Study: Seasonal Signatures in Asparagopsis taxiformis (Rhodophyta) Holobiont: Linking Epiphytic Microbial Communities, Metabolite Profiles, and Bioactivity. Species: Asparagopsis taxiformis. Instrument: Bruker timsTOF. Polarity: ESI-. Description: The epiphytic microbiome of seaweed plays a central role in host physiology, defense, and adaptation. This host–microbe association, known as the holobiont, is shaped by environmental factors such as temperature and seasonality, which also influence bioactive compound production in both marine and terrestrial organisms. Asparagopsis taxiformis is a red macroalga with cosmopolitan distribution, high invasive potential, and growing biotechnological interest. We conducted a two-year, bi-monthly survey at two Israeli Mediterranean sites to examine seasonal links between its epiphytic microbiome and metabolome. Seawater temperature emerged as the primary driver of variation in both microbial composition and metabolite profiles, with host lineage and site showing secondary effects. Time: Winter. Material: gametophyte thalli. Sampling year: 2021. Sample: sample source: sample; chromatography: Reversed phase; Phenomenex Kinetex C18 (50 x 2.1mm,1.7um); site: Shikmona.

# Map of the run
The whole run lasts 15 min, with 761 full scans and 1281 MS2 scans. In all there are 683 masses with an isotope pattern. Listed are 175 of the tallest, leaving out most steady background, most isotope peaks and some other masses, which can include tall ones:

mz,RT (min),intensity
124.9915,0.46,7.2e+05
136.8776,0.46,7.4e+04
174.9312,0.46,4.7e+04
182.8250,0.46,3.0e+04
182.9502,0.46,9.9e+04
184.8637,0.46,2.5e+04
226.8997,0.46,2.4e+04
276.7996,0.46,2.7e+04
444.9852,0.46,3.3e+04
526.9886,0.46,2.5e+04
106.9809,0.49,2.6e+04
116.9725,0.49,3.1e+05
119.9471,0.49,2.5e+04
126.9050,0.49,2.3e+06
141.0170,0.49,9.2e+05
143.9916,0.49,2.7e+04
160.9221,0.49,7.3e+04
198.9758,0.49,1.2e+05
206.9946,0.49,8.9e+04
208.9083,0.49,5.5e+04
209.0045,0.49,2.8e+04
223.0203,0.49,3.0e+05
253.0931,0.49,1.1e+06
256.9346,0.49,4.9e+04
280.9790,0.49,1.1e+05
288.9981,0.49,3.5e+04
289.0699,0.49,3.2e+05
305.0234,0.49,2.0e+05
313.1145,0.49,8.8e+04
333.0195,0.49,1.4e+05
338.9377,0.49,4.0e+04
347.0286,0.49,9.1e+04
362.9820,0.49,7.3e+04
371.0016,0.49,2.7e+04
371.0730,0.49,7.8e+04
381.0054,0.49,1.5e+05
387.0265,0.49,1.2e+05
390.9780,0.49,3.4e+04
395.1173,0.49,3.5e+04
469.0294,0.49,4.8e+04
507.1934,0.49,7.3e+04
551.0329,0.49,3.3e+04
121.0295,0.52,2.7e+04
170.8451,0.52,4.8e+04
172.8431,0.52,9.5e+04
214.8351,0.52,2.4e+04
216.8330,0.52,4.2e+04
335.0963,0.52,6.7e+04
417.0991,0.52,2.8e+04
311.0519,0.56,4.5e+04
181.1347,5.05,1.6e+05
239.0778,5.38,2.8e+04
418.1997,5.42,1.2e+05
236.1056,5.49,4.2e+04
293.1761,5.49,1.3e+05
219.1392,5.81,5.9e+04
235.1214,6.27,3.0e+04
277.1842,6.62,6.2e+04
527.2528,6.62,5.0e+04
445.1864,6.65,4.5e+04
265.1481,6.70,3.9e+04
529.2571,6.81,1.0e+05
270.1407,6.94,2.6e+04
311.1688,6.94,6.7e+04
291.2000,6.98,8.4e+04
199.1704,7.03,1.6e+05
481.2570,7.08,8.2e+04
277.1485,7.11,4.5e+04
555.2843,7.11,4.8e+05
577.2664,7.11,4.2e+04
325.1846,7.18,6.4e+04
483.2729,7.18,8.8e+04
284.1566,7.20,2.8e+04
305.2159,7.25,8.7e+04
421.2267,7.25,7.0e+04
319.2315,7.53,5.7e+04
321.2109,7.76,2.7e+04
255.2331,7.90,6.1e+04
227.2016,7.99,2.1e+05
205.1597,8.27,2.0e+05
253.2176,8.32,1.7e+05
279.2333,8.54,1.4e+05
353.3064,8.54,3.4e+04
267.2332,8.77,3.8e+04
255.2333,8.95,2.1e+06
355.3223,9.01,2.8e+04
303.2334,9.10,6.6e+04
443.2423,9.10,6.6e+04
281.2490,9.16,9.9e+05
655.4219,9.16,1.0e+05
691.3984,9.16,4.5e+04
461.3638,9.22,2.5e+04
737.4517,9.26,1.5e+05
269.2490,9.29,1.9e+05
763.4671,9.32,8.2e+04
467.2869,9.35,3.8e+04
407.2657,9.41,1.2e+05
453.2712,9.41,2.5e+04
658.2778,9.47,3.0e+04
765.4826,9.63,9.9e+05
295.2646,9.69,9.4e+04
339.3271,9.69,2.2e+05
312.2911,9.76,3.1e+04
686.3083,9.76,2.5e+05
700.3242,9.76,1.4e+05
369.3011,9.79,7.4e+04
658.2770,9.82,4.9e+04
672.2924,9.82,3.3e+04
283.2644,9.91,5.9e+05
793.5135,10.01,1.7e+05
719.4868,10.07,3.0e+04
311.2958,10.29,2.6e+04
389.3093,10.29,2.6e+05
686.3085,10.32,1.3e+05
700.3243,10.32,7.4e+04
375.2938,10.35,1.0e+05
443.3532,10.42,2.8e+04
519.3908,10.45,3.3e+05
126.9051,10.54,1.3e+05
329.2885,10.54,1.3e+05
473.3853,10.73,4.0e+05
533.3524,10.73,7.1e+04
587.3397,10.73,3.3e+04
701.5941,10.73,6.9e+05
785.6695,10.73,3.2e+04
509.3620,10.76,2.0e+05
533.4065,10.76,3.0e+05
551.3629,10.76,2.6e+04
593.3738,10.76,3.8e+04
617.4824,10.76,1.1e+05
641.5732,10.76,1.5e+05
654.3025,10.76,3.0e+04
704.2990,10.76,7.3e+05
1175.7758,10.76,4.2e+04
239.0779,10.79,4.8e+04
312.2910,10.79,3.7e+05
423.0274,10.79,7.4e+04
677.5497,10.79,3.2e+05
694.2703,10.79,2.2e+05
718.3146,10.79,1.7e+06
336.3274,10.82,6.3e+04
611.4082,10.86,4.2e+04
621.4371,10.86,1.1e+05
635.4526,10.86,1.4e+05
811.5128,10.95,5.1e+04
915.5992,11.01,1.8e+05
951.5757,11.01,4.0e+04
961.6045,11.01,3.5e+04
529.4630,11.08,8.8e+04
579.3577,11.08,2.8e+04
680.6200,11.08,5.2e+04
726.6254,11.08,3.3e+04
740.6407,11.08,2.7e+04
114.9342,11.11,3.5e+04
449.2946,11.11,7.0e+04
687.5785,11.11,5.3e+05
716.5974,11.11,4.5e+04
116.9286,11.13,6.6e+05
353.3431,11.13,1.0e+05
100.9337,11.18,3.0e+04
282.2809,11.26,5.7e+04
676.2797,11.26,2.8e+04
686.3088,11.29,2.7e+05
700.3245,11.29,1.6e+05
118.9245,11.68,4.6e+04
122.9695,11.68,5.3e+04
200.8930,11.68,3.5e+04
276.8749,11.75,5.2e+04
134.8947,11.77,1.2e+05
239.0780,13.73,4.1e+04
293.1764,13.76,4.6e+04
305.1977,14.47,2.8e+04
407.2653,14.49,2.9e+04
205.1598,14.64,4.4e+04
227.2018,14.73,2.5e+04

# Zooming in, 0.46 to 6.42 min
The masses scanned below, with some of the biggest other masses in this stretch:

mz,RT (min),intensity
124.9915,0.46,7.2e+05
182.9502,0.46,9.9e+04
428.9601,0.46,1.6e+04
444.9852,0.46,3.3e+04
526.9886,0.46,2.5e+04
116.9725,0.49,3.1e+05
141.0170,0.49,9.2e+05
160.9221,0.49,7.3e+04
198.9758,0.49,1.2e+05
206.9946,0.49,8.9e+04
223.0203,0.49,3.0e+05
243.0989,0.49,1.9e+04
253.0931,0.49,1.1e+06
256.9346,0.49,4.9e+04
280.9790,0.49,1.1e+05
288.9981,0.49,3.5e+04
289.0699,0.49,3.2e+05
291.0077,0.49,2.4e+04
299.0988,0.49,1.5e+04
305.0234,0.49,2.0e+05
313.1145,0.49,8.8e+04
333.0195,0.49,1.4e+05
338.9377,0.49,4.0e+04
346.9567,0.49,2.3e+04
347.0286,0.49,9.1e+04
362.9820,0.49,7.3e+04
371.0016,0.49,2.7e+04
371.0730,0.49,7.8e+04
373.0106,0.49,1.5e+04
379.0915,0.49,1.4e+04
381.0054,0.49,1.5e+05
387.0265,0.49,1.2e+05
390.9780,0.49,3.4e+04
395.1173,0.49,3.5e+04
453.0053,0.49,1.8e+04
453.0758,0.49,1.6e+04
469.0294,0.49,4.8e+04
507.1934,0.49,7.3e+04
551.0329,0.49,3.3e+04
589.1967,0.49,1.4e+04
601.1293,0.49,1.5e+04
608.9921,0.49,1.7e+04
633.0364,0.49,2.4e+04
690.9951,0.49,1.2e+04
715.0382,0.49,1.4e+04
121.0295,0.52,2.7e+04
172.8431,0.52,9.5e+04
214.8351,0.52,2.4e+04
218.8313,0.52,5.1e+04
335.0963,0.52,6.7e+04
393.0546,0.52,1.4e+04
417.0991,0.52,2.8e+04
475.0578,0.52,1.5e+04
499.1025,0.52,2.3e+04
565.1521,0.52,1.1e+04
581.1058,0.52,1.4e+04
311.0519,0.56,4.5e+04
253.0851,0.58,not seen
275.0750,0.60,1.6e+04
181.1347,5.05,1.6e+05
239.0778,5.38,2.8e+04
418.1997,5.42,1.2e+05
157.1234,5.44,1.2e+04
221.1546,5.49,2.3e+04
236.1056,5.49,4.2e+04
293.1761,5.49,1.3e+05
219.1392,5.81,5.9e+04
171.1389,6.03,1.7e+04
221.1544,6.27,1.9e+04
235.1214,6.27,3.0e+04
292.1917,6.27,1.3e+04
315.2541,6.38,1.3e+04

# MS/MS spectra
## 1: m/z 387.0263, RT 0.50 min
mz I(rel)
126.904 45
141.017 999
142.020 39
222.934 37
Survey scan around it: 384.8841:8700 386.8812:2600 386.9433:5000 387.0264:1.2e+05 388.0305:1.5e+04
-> Likely salt cluster ion: C10H15O10Na4-. Estimated probability 0.82.

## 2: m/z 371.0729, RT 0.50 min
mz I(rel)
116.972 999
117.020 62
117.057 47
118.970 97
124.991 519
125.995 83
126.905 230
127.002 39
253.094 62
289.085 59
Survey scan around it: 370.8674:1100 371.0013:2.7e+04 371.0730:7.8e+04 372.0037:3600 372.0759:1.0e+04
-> Reads as inorganic or metal-containing ion. Estimated probability 0.80.

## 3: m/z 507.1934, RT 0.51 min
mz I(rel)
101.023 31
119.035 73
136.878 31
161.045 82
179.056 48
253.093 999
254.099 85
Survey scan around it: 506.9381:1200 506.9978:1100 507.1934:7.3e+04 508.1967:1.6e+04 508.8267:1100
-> The ion is C18H35O16-. Estimated probability 0.98.
Assigned peaks: 119.035 = C4H7O4-; 161.045 = C6H9O5-; 179.056 = C6H11O6-; 253.093 = C9H17O8-

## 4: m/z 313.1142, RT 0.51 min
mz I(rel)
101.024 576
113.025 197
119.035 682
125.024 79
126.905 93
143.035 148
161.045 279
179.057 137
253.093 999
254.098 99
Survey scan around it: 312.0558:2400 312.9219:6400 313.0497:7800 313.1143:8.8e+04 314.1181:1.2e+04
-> C11H21O10-; most likely C9H18O8 as [M+CH3COO]-. No structure assigned. Estimated probability 0.97.
Ranked candidates for C9H18O8 [M+CH3COO]-: 3-(2,3-dihydroxypropoxy)-6-(hydroxymethyl)oxane-2,4,5-triol, OCC(O)COC1C(O)OC(CO)C(O)C1O (0.19); OCC(O)COC1OC(CO)C(O)C(O)C1O (0.12); 2-(alpha-galactosyl)glycerol, OCC(CO)OC1OC(CO)C(O)C(O)C1O (0.09); 6-(2,3-dihydroxypropoxymethyl)oxane-2,3,4,5-tetrol, OCC(O)COCC1OC(O)C(O)C(O)C1O (0.03); something else (0.57)
Assigned peaks: 101.024 = C4H5O3-; 113.025 = C5H5O3-; 119.035 = C4H7O4-; 125.024 = C6H5O3-; 143.035 = C6H7O4-; 161.045 = C6H9O5-; 179.057 = C6H11O6-; 253.093 = C9H17O8- loss of C2H4O2

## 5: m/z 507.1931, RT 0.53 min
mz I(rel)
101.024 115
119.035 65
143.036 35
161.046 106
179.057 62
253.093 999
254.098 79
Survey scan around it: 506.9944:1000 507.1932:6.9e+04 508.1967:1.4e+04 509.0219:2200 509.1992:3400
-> Comes out with scan 4, and the two masses fit one molecule, C9H18O8, as [M+CH3COO]- there and [2M-H]- here. So this ion is probably C18H35O16-.
Assigned peaks: 101.024 = C4H5O3-; 119.035 = C4H7O4-; 161.046 = C6H9O5-; 253.093 = C9H17O8-

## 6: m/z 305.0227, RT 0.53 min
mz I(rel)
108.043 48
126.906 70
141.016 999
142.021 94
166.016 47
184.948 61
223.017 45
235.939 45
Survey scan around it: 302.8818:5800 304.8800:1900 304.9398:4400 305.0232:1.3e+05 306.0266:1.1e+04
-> No confident formula. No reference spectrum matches.

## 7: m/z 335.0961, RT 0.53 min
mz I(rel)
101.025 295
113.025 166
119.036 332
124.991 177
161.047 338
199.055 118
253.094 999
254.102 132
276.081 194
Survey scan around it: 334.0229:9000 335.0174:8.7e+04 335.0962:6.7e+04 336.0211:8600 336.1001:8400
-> Comes out with scan 4, and together they fit one molecule, C9H18O8, as [M+CH3COO]- there and [M-H+CH3COONa]- here. The ion is then C11H20NaO10-.
Assigned peaks: 101.025 = C4H5O3-; 113.025 = C5H5O3-; 119.036 = C4H7O4-; 253.094 = C9H17O8- loss of C2H3NaO2

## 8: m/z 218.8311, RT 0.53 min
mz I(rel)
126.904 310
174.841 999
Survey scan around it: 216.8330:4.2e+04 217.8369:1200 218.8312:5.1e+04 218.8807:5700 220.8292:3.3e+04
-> Reads as inorganic or metal-containing ion. Estimated probability 0.80.

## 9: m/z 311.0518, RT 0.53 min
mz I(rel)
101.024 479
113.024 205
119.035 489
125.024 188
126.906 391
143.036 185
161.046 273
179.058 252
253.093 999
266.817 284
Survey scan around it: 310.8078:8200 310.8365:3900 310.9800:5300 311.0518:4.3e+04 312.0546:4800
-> No confident formula. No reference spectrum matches.

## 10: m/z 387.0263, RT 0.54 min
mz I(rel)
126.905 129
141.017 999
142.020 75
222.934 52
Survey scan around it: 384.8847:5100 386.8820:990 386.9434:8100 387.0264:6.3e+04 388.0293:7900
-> Likely salt cluster ion: C10H15O10Na4-. Estimated probability 0.82.

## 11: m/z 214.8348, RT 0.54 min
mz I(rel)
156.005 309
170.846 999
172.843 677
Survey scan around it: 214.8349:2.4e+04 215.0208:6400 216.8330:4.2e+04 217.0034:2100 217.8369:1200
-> Likely Dibromoacetic acid, O=C(O)C(Br)Br (C2H2Br2O2, [M-H]-). Estimated probability 0.80.
Ranked candidates for C2H2Br2O2 [M-H]-: Dibromoacetic acid, O=C(O)C(Br)Br (0.80); something else (0.20)
Assigned peaks: 170.846 = CHBr2- loss of CO2

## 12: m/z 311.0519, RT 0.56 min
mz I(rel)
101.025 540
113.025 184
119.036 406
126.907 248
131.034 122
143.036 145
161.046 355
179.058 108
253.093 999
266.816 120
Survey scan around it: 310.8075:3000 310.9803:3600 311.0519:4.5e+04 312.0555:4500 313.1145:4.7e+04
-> No confident formula. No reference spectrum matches.

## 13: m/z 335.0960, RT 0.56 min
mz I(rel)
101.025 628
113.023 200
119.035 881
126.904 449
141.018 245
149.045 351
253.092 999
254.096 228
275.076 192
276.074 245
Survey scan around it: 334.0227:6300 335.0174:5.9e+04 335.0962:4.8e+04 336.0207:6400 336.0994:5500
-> Appears at about the same time as scan 4, and the two masses fit one molecule, C9H18O8, as [M+CH3COO]- there and [M-H+CH3COONa]- here. So this ion is probably C11H20NaO10-.
Assigned peaks: 101.025 = C4H5O3-; 119.035 = C4H7O4-; 141.018 = C4H6NaO4-; 149.045 = C5H9O5-; 253.092 = C9H17O8- loss of C2H3NaO2

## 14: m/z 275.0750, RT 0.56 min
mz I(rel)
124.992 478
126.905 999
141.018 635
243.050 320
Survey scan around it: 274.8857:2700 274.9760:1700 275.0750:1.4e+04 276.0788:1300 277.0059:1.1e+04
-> The ion is C9H16NaO8-. This ion alone may not settle the call. Much of the strong signal is not assigned to this ion.

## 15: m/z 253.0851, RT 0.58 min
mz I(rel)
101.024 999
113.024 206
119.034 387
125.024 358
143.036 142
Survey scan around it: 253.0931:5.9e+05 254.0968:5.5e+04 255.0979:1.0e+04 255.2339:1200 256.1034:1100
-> No confident formula. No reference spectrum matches.

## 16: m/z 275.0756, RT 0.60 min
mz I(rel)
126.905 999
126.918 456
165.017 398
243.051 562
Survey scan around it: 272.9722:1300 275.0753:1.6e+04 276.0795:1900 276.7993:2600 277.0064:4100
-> Tentative composition C9H16NaO8-. This ion alone may not settle the call. Much of the strong signal is not assigned to this ion.

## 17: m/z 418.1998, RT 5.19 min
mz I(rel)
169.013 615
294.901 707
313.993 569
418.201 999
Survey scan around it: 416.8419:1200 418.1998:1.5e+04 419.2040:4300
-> Tentative composition C22H24N7O2-. This scan alone may not settle the call. Much of the strong signal is not assigned to this ion.

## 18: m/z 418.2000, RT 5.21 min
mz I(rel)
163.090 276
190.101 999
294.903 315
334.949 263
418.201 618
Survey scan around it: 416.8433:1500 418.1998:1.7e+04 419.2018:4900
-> Tentative composition C22H24N7O2-. This scan alone may not settle the call. Estimated probability 0.84.
Assigned peaks: 190.101 = C12H14O2-•; 418.201 = C22H24N7O2- (precursor)

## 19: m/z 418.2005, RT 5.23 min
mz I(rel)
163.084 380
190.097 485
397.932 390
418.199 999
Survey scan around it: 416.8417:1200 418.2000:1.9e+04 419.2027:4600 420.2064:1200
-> Tentative composition C22H24N7O2-. This scan alone may not settle the call.

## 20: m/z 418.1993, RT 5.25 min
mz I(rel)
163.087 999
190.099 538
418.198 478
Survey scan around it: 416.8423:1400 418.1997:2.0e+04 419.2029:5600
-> C22H24N7O2-; most likely C22H25N7O2 as [M-H]-. No structure assigned. This scan alone may not settle the call. Estimated probability 0.71.
Ranked candidates for C22H25N7O2 [M-H]-: Cn1cc(-c2[nH]c3cc(NC(=O)C(N)C4CCCCC4)cc4c3c2C=NNC4=O)cn1 (0.28); something else (0.72)
Assigned peaks: 163.087 = C7H9N5-•; 190.099 = C10H12N3O-; 418.198 = C22H24N7O2- (precursor)

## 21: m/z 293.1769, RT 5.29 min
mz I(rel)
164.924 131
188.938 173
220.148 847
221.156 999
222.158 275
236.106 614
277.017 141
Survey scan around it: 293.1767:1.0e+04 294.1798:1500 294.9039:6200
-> [M-H]- of C17H26O4; a weak lead is CC(C)(C)C1=CC(O)(CCC(=O)O)C=C(C(C)(C)C)C1=O or something close to it. Estimated probability 0.50.
Ranked candidates for C17H26O4 [M-H]-: CC(C)(C)C1=CC(O)(CCC(=O)O)C=C(C(C)(C)C)C1=O (0.43); 2-(3,5-ditert-butyl-4-hydroxyphenoxy)propanoic acid, CC(Oc1cc(C(C)(C)C)c(O)c(C(C)(C)C)c1)C(=O)O (0.10); something else (0.47)
Assigned peaks: 220.148 = C14H20O2-•; 221.156 = C14H21O2- loss of C3H4O2; 236.106 = C13H16O4-•

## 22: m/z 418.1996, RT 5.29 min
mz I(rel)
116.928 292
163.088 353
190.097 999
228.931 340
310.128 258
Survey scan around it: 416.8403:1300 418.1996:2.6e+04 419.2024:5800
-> Tentative composition C22H24N7O2-. Estimated probability 0.60.
Ranked candidates for C22H25N7O2 [M-H]-: Cn1cc(-c2[nH]c3cc(NC(=O)C(N)C4CCCCC4)cc4c3c2C=NNC4=O)cn1 (0.37); something else (0.63)
Assigned peaks: 163.088 = C9H11N2O-; 190.097 = C8H10N6-•

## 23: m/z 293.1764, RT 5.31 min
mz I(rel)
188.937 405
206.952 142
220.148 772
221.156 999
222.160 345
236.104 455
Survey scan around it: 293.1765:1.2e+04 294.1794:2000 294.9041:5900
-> C17H25O4-; most likely C17H26O4 as [M-H]-. No structure assigned. Estimated probability 0.73. Likely class: Prenol lipids. This scan alone may not settle the call.
Ranked candidates for C17H26O4 [M-H]-: 6-Gingerol, CCCCCC(O)CC(=O)CCc1ccc(O)c(OC)c1 (0.27); Embelin, CCCCCCCC=CCCc1c(O)c(O)cc(O)c1O (0.05); something else (0.68)
Assigned peaks: 220.148 = C14H20O2-•; 221.156 = C14H21O2- loss of C3H4O2

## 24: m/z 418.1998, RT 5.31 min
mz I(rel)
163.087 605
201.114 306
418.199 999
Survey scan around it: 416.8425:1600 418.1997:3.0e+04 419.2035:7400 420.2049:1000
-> Tentative composition C22H24N7O2-. Estimated probability 0.80.
Ranked candidates for C22H25N7O2 [M-H]-: Cn1cc(-c2[nH]c3cc(NC(=O)C(N)C4CCCCC4)cc4c3c2C=NNC4=O)cn1 (0.11); something else (0.89)
Assigned peaks: 163.087 = C9H11N2O-; 201.114 = C11H13N4-; 418.199 = C22H24N7O2- (precursor)

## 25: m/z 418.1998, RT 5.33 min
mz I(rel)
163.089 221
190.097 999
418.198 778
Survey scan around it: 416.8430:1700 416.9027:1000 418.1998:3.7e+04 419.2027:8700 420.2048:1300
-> C22H24N7O2-; most likely C22H25N7O2 as [M-H]-. No structure assigned. This scan alone may not settle the call. Estimated probability 0.71.
Ranked candidates for C22H25N7O2 [M-H]-: Cn1cc(-c2[nH]c3cc(NC(=O)C(N)C4CCCCC4)cc4c3c2C=NNC4=O)cn1 (0.28); something else (0.72)
Assigned peaks: 190.097 = C8H10N6-•; 418.198 = C22H24N7O2- (precursor)

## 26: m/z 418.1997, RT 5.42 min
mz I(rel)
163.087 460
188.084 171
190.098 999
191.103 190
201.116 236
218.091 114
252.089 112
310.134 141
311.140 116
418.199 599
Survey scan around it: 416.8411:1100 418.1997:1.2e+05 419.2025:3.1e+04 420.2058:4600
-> C22H24N7O2-; most likely C22H25N7O2 as [M-H]-. No structure assigned. Estimated probability 0.74.
Assigned peaks: 163.087 = C9H11N2O-; 188.084 = C12H12O2-•; 190.098 = C10H12N3O-; 201.116 = C13H15NO-•; 218.091 = C9H10N6O-•; 252.089 = C13H10N5O-; 311.140 = C16H17N5O2-•; 418.199 = C22H24N7O2- (precursor)

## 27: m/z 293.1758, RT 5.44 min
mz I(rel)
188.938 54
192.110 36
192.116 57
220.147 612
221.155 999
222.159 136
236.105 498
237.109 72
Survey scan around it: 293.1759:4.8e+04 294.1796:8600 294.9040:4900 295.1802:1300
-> The ion is C17H25O4-. Estimated probability 1.00.
Assigned peaks: 220.147 = C14H20O2-•; 221.155 = C14H21O2- loss of C3H4O2; 236.105 = C13H16O4-•

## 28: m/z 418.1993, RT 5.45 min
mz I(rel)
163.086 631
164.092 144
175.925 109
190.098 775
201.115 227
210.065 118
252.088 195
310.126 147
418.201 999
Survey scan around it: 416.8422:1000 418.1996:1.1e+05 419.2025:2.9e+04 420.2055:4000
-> C22H24N7O2-; most likely C22H25N7O2 as [M-H]-. No structure assigned. Estimated probability 0.74.
Assigned peaks: 163.086 = C7H9N5-•; 190.098 = C10H12N3O-; 201.115 = C11H13N4-; 418.201 = C22H24N7O2- (precursor)

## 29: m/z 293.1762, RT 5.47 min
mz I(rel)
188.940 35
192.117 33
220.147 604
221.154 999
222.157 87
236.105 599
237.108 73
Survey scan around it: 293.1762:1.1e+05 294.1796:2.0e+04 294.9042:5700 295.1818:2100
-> [M-H]- of C17H26O4; a weak lead is CC(C)(C)C1=CC(O)(CCC(=O)O)C=C(C(C)(C)C)C1=O or something close to it. Estimated probability 0.51.
Ranked candidates for C17H26O4 [M-H]-: CC(C)(C)C1=CC(O)(CCC(=O)O)C=C(C(C)(C)C)C1=O (0.44); 2-(3,5-ditert-butyl-4-hydroxyphenoxy)propanoic acid, CC(Oc1cc(C(C)(C)C)c(O)c(C(C)(C)C)c1)C(=O)O (0.10); something else (0.46)
Assigned peaks: 220.147 = C14H20O2-•; 221.154 = C14H21O2- loss of C3H4O2; 236.105 = C13H16O4-•

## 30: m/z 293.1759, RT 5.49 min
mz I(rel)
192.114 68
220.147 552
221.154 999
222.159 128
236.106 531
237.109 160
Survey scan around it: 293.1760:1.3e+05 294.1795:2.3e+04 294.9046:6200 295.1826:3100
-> [M-H]- of C17H26O4; a weak lead is CC(C)(C)C1=CC(O)(CCC(=O)O)C=C(C(C)(C)C)C1=O or something close to it. Estimated probability 0.51.
Ranked candidates for C17H26O4 [M-H]-: CC(C)(C)C1=CC(O)(CCC(=O)O)C=C(C(C)(C)C)C1=O (0.44); 2-(3,5-ditert-butyl-4-hydroxyphenoxy)propanoic acid, CC(Oc1cc(C(C)(C)C)c(O)c(C(C)(C)C)c1)C(=O)O (0.10); something else (0.46)
Assigned peaks: 220.147 = C14H20O2-•; 221.154 = C14H21O2- loss of C3H4O2; 236.106 = C13H16O4-•

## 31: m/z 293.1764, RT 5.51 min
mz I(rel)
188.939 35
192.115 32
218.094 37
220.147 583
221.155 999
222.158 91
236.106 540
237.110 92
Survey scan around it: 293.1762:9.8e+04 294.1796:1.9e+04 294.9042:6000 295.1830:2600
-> The ion is C17H25O4-. Estimated probability 1.00.
Assigned peaks: 220.147 = C14H20O2-•; 221.155 = C14H21O2- loss of C3H4O2; 236.106 = C13H16O4-•

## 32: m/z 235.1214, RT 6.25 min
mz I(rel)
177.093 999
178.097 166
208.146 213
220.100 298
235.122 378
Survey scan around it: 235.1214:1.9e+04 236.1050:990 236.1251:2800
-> Tentative composition C11H15N4O2-. This scan alone may not settle the call.

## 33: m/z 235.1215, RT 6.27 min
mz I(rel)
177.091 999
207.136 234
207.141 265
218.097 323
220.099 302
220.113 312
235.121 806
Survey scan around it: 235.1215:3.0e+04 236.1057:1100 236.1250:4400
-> Tentative composition C11H15N4O2-. This scan alone may not settle the call.

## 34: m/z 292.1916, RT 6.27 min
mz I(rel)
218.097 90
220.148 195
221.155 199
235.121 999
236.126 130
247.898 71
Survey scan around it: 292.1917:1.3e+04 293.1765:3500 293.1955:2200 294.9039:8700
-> C17H26NO3-; most likely C17H27NO3 as [M-H]-. No structure assigned. Estimated probability 0.98.
Assigned peaks: 220.148 = C14H20O2-•; 221.155 = C14H21O2- loss of C3H5NO; 235.121 = C13H17NO3-•

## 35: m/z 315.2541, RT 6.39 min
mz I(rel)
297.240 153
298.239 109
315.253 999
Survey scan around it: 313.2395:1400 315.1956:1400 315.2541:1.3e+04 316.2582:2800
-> The ion is C18H35O4-. This scan alone may not settle the call.

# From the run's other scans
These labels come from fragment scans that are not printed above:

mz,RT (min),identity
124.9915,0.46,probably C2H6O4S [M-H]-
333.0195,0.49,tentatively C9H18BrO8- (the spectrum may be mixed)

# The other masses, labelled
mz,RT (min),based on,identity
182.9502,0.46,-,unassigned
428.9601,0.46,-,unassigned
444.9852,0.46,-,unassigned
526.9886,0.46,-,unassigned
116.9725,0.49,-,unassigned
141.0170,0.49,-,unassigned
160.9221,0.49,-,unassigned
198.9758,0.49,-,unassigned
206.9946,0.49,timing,probably [M-H+CH3COONa]- of the molecule that gives 124.9915 (C2H6O4S)
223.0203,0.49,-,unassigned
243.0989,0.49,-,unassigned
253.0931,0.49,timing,probably [M-H]- of the molecule that gives 313.1145 (C9H18O8)
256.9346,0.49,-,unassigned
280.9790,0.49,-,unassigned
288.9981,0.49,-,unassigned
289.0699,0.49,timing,probably [M+Cl]- of the molecule that gives 313.1145 (C9H18O8)
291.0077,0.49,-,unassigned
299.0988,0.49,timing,probably [M+HCOO]- of the molecule that gives 313.1145 (C9H18O8)
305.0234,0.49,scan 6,unassigned
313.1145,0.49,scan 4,probably C9H18O8 [M+CH3COO]-
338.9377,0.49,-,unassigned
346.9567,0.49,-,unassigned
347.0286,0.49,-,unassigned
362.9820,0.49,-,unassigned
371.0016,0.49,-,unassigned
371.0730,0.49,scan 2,probably an inorganic or metal-containing ion
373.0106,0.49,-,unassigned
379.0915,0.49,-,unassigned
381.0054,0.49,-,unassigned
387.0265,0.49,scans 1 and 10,probably a salt cluster ion
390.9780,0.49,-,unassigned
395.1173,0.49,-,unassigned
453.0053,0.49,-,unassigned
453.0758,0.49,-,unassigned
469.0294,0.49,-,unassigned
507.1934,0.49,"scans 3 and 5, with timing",probably [2M-H]- of the molecule that gives 313.1145 (C9H18O8)
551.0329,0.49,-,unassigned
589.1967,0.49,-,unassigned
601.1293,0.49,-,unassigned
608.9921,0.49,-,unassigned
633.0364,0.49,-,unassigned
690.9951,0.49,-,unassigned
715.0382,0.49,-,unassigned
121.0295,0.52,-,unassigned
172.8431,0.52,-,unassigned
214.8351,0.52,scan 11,"likely Dibromoacetic acid, C2H2Br2O2 [M-H]-"
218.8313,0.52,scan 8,probably an inorganic or metal-containing ion
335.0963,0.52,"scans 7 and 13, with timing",probably [M-H+CH3COONa]- of the molecule that gives 313.1145 (C9H18O8)
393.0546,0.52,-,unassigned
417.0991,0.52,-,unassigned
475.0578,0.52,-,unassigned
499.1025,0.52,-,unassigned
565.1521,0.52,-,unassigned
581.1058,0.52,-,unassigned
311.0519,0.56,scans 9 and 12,unassigned
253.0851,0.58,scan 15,unassigned
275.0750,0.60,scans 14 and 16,probably C9H16NaO8- (the spectrum may be mixed)
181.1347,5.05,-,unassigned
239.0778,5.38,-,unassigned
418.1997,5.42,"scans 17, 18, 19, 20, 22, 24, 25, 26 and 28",probably C22H25N7O2 [M-H]-
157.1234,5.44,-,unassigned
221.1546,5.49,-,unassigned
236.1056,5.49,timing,"probably an in-source fragment of the molecule that gives 293.1761 (tentatively CC(C)(C)C1=CC(O)(CCC(=O)O)C=C(C(C)(C)C)C1=O or an isomer), usually a lab contaminant"
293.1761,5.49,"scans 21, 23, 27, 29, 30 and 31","tentatively CC(C)(C)C1=CC(O)(CCC(=O)O)C=C(C(C)(C)C)C1=O or an isomer, C17H26O4 [M-H]-, usually a lab contaminant"
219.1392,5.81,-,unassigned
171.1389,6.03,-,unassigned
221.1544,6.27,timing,probably an in-source fragment of the molecule that gives 292.1917 (C17H27NO3)
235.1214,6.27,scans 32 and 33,tentatively C11H15N4O2-
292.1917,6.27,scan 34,probably C17H27NO3 [M-H]-
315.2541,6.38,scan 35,probably C18H35O4-

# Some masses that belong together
- At 0.46 min, 2 masses probably come from one molecule, C2H6O4S: 124.9915 [M-H]- and 206.9946 [M-H+CH3COONa]-.
- At 0.49 min, 6 masses probably come from one molecule, C9H18O8: 313.1145 [M+CH3COO]-, 253.0931 [M-H]-, 299.0988 [M+HCOO]-, 289.0699 [M+Cl]-, 335.0963 [M-H+CH3COONa]- and 507.1934 [2M-H]-.
- At 5.49 min, 2 masses probably come from one molecule, tentatively CC(C)(C)C1=CC(O)(CCC(=O)O)C=C(C(C)(C)C)C1=O or an isomer (C17H26O4), usually a lab contaminant: 293.1761 [M-H]- and 236.1056 fragment.
- At 6.27 min, 2 masses probably come from one molecule, C17H27NO3: 292.1917 [M-H]- and 221.1544 fragment.